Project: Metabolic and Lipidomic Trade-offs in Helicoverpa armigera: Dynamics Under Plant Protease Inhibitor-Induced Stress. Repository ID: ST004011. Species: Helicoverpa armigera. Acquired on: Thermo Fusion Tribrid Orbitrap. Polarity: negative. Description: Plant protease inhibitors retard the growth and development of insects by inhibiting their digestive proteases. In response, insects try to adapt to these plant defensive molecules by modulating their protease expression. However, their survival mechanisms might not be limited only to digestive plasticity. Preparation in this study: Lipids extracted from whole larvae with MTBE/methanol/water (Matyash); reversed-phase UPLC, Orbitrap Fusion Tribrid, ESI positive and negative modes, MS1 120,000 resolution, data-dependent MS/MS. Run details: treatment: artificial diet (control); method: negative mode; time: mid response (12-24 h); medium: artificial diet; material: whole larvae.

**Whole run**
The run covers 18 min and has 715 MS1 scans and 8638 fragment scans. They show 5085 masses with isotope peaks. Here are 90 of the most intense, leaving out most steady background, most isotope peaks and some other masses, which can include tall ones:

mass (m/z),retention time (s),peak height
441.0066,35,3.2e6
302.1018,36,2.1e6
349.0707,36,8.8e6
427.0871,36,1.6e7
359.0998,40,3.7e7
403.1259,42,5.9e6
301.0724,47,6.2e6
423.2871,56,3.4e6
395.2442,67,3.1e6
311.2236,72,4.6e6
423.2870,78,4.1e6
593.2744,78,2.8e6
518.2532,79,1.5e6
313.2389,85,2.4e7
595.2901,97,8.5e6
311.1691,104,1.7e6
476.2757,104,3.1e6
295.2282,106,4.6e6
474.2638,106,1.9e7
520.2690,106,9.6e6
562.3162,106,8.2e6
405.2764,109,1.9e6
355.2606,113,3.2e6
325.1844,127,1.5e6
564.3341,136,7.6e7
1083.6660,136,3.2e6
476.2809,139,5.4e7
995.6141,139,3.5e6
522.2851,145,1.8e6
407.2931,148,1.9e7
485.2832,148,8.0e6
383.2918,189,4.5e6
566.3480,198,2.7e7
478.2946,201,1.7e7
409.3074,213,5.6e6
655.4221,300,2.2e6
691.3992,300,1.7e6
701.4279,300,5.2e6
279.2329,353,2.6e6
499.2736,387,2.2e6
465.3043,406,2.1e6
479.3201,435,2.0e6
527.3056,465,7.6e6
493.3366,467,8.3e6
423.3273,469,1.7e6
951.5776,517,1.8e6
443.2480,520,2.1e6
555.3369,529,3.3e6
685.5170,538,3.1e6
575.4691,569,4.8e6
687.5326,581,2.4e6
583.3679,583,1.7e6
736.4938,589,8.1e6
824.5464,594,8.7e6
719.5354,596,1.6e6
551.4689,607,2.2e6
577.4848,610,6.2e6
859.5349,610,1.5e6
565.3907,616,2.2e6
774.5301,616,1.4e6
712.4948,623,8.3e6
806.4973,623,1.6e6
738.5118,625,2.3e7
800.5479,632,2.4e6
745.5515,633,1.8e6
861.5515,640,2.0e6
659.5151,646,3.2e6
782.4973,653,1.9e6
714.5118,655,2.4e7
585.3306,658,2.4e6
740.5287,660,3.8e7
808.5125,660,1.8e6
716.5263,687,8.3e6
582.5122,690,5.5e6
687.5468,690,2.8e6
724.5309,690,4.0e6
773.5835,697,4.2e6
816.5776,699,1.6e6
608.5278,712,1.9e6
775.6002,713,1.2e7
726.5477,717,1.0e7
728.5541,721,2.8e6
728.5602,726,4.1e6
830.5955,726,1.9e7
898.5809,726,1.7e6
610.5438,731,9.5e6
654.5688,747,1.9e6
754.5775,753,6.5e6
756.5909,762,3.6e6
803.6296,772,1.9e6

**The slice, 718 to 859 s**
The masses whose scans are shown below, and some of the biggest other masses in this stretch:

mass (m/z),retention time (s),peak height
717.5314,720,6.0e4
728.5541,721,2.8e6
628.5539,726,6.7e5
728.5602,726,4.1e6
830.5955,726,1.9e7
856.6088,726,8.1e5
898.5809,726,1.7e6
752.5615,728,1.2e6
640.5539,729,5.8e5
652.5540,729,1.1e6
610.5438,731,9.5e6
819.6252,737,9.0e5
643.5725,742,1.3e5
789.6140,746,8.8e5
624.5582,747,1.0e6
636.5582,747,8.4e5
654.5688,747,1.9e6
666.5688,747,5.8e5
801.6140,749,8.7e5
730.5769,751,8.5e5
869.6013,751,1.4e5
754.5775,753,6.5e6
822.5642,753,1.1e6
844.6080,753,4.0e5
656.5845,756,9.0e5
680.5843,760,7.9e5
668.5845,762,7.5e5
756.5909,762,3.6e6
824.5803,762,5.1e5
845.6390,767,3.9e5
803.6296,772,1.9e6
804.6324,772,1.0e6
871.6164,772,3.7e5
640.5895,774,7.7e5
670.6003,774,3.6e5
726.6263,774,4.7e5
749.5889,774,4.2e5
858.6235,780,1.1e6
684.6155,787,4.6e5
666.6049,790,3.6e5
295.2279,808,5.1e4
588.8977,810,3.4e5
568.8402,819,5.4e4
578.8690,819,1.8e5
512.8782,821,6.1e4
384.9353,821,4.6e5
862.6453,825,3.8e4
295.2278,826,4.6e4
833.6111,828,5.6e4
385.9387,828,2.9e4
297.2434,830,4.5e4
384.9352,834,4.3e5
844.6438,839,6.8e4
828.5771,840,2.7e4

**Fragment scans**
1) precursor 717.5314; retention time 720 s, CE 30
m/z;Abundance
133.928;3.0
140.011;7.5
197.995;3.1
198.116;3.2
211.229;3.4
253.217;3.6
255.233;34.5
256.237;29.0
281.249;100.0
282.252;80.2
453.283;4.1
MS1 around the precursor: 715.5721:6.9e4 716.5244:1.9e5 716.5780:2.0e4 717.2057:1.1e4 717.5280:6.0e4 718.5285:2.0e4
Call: Likely the lipid PE 34:1 (C39H76NO8P, [M-H]-). The selected precursor is its M+1 isotope peak. (p = 0.78)

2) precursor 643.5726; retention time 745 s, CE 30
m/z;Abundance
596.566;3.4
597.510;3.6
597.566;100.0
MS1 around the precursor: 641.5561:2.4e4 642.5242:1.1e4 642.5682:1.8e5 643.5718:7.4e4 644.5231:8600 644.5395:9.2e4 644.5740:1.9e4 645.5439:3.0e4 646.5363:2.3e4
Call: Reads as inorganic or metal-containing ion. (p = 0.80)

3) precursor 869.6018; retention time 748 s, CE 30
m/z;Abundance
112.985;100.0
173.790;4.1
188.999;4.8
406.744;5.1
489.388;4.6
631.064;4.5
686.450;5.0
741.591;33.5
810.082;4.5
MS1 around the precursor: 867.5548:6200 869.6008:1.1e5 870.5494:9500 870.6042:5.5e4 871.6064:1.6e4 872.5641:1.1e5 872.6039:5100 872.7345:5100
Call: Tentative composition C45H87N2NaO10P-. This ion alone may not settle the call. (p = 0.88).
Assigned peaks: 112.985 C2H2NaO4-

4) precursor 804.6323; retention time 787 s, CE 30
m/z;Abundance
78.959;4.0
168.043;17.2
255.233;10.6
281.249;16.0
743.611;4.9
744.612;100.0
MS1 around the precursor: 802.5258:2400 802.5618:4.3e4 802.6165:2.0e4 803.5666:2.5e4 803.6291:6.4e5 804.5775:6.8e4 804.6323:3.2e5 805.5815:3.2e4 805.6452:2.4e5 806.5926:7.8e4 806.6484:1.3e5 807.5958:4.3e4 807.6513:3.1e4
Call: Ion formula C44H88N2O8P-; adduct and structure open. The selected precursor is its M+1 isotope peak.

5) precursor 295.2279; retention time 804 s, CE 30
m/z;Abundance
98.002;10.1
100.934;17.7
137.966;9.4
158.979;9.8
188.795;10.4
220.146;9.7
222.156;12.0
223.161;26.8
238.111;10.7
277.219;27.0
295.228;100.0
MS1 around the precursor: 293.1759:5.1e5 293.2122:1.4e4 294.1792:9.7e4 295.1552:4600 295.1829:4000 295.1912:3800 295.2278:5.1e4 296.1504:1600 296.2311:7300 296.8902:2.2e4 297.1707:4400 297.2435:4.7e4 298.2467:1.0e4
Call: Tentative composition C18H31O3-. Possibly formed in the source.

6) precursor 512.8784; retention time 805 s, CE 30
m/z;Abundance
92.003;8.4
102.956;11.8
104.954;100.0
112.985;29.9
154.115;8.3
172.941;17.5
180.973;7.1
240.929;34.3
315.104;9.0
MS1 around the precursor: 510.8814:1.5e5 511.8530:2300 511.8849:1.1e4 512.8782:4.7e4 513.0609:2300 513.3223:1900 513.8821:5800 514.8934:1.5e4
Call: Reads as inorganic or metal-containing ion. (p = 0.80)

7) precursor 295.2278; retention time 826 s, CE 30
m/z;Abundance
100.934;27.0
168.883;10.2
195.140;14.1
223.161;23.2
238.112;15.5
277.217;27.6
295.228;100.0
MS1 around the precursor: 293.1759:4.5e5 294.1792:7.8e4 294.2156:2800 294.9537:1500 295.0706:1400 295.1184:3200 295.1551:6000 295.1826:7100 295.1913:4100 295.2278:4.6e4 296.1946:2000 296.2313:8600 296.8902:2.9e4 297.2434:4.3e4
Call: Ion formula C18H31O3-; adduct and structure open. A better scan would help confirm this.

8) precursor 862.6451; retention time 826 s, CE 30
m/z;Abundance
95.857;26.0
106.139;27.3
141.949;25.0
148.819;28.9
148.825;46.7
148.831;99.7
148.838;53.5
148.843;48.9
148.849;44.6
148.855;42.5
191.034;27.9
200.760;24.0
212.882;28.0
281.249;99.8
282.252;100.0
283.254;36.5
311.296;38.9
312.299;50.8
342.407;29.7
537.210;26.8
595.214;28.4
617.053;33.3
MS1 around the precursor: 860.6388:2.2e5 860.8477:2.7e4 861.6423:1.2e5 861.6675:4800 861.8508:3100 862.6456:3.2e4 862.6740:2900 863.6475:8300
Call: Tentative composition C47H91NO10P-. The selected precursor is its M+2 isotope peak.

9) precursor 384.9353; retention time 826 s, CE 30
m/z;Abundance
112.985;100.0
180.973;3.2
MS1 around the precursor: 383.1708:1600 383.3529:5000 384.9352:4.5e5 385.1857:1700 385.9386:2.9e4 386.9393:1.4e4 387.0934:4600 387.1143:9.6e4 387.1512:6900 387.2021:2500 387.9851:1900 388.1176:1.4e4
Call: Reads as salt cluster ion (C6O6F9Na2-). (p = 0.96)

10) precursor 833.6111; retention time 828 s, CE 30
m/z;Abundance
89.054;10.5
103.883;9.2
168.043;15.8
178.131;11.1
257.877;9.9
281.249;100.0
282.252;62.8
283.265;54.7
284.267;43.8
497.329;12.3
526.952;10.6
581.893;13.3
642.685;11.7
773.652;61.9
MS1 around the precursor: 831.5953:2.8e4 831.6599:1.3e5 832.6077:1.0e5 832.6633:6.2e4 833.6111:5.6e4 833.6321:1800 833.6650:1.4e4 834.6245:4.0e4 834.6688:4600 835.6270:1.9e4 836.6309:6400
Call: Ion formula C45H87NO10P-; adduct and structure open. The selected precursor is its M+1 isotope peak.

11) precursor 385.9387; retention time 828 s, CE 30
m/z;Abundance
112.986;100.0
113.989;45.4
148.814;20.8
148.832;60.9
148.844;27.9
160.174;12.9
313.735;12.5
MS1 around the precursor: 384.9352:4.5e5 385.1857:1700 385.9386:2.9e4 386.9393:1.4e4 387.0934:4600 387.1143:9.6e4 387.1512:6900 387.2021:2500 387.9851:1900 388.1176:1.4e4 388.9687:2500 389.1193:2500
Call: Reads as inorganic or metal-containing ion. (p = 0.80)

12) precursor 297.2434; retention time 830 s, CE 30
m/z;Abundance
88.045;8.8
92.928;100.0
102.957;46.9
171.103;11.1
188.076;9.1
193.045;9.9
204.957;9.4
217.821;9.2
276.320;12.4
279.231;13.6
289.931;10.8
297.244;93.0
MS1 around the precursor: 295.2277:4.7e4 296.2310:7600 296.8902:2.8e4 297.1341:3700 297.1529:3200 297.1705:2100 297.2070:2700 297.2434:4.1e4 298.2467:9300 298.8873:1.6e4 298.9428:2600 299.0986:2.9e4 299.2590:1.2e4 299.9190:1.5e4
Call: Reads as inorganic or metal-containing ion. (p = 0.80)

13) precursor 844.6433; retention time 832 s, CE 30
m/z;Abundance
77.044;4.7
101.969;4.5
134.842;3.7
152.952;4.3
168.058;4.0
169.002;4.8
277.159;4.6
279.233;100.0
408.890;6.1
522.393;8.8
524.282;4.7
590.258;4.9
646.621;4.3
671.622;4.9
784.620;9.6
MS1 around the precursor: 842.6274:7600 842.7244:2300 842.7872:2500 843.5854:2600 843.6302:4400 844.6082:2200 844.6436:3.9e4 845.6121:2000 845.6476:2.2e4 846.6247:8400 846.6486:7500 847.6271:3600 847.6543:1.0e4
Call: A weak lead: PC O-38:2, C46H90NO7P, [M+HCOO]-. (p = 0.68).
Assigned peaks: 784.620 C45H87NO7P-; 522.393 C27H57NO6P-; 279.233 C18H31O2-; 277.159 C20H21O-

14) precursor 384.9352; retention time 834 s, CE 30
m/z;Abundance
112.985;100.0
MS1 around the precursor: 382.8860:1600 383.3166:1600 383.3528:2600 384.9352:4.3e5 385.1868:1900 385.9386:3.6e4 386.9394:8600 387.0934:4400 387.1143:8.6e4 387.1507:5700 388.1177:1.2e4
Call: Reads as salt cluster ion (C6O6F9Na2-). (p = 0.96)

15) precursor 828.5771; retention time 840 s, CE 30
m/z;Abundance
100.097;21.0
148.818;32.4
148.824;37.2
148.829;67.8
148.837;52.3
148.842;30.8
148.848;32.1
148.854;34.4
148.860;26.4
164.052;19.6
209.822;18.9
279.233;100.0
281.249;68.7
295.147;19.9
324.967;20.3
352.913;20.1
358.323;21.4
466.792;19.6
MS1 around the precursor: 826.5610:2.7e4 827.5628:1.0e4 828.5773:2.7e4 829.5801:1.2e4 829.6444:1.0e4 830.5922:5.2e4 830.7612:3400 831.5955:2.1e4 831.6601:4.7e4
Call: Likely the lipid PC 36:3 (C44H82NO8P, [M+HCOO]-). Much of the strong signal is not assigned to this ion.

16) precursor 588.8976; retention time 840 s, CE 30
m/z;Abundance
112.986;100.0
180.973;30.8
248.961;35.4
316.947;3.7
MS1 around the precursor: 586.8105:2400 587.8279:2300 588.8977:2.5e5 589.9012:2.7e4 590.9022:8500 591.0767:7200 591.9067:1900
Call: Reads as inorganic or metal-containing ion. (p = 0.80)

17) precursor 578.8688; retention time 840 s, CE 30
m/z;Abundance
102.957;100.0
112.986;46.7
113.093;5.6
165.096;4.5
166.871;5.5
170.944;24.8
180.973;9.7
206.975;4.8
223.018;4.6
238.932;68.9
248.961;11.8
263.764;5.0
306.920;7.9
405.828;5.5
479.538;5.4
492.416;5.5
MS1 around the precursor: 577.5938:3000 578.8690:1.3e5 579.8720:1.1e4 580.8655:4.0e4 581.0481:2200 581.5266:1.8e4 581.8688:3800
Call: Reads as inorganic or metal-containing ion. (p = 0.80)

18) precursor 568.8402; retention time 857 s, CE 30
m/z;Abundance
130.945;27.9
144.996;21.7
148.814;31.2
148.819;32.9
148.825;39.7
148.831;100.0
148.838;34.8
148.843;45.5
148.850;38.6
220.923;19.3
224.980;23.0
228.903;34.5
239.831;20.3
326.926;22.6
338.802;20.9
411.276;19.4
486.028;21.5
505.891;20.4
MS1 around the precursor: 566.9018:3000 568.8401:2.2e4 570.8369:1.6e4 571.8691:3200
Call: Reads as inorganic or metal-containing ion. (p = 0.65)

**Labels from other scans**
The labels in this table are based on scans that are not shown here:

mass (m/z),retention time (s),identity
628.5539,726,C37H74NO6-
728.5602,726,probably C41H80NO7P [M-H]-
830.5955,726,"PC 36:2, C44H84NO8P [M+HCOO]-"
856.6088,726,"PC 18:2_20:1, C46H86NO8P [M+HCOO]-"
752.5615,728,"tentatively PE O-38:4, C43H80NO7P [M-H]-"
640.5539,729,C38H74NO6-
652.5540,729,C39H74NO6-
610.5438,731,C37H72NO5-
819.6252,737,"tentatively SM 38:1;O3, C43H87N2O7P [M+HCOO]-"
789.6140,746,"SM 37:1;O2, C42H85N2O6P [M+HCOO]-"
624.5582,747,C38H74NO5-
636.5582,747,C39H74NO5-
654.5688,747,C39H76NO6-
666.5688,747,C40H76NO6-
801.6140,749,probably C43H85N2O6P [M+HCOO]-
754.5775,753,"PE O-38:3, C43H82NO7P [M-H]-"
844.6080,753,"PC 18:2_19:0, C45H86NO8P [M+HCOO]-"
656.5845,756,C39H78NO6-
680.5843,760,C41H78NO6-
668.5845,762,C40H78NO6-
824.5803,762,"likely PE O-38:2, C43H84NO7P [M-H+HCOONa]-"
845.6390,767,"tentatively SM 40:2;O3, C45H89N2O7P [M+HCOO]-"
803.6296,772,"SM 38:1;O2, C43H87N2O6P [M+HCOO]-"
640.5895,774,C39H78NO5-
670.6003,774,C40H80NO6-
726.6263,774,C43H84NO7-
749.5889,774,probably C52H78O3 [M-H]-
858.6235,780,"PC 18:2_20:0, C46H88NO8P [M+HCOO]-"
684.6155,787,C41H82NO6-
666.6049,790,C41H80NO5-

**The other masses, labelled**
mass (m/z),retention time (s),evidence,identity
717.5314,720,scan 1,perhaps an isotope peak of C39H75NO8P-
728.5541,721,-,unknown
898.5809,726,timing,probably [M+HCOO+HCOONa]- of the molecule that gives 830.5955 (PC 36:2)
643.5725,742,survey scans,probably an isotope peak of 642.5690
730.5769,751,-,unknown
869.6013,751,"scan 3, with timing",probably [M+HCOO+HCOONa]- of the molecule that gives 801.6140 (C43H85N2O6P)
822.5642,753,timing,probably [M-H+HCOONa]- of the molecule that gives 754.5775 (PE O-38:3)
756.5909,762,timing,probably [M-H]- of the molecule that gives 824.5803 (likely PE O-38:2)
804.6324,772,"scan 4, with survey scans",probably an isotope peak of 803.6296
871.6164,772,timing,probably [M+HCOO+HCOONa]- of the molecule that gives 803.6296 (SM 38:1;O2)
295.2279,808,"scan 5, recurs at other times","tentatively C18H31O3- (perhaps background, or a peak's tail)"
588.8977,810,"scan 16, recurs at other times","probably an inorganic or metal-containing ion (perhaps background, or a peak's tail)"
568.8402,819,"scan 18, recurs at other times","probably an inorganic or metal-containing ion (perhaps background, or a peak's tail)"
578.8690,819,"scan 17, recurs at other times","probably an inorganic or metal-containing ion (perhaps background, or a peak's tail)"
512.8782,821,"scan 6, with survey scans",probably an isotope peak of 510.8813
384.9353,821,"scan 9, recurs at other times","probably a salt cluster ion (perhaps background, or a peak's tail)"
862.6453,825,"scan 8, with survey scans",probably an isotope peak of 860.6387
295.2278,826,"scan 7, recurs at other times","probably C18H31O3- (perhaps background, or a peak's tail)"
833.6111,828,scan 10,perhaps an isotope peak of C45H87NO10P-
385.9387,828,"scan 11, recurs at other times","probably an inorganic or metal-containing ion (perhaps background, or a peak's tail)"
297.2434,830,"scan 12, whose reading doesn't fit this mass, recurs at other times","unknown (perhaps background, or a peak's tail)"
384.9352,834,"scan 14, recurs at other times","probably a salt cluster ion (perhaps background, or a peak's tail)"
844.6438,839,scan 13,"tentatively PC O-38:2, C46H90NO7P [M+HCOO]-"
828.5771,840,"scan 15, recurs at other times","likely PC 36:3, C44H82NO8P [M+HCOO]- (the spectrum may be mixed) (perhaps background, or a peak's tail)"

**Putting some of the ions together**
- At 726 s, 2 masses probably come from one molecule, PC 36:2 (C44H84NO8P): 830.5955 [M+HCOO]- and 898.5809 [M+HCOO+HCOONa]-.
- At 749 s, 2 masses probably come from one molecule, C43H85N2O6P: 801.6140 [M+HCOO]- and 869.6013 [M+HCOO+HCOONa]-.
- At 753 s, 2 masses probably come from one molecule, PE O-38:3 (C43H82NO7P): 754.5775 [M-H]- and 822.5642 [M-H+HCOONa]-.
- At 762 s, 2 masses probably come from one molecule, likely PE O-38:2 (C43H84NO7P): 824.5803 [M-H+HCOONa]- and 756.5909 [M-H]-.
- At 772 s, 2 masses probably come from one molecule, SM 38:1;O2 (C43H87N2O6P): 803.6296 [M+HCOO]- and 871.6164 [M+HCOO+HCOONa]-.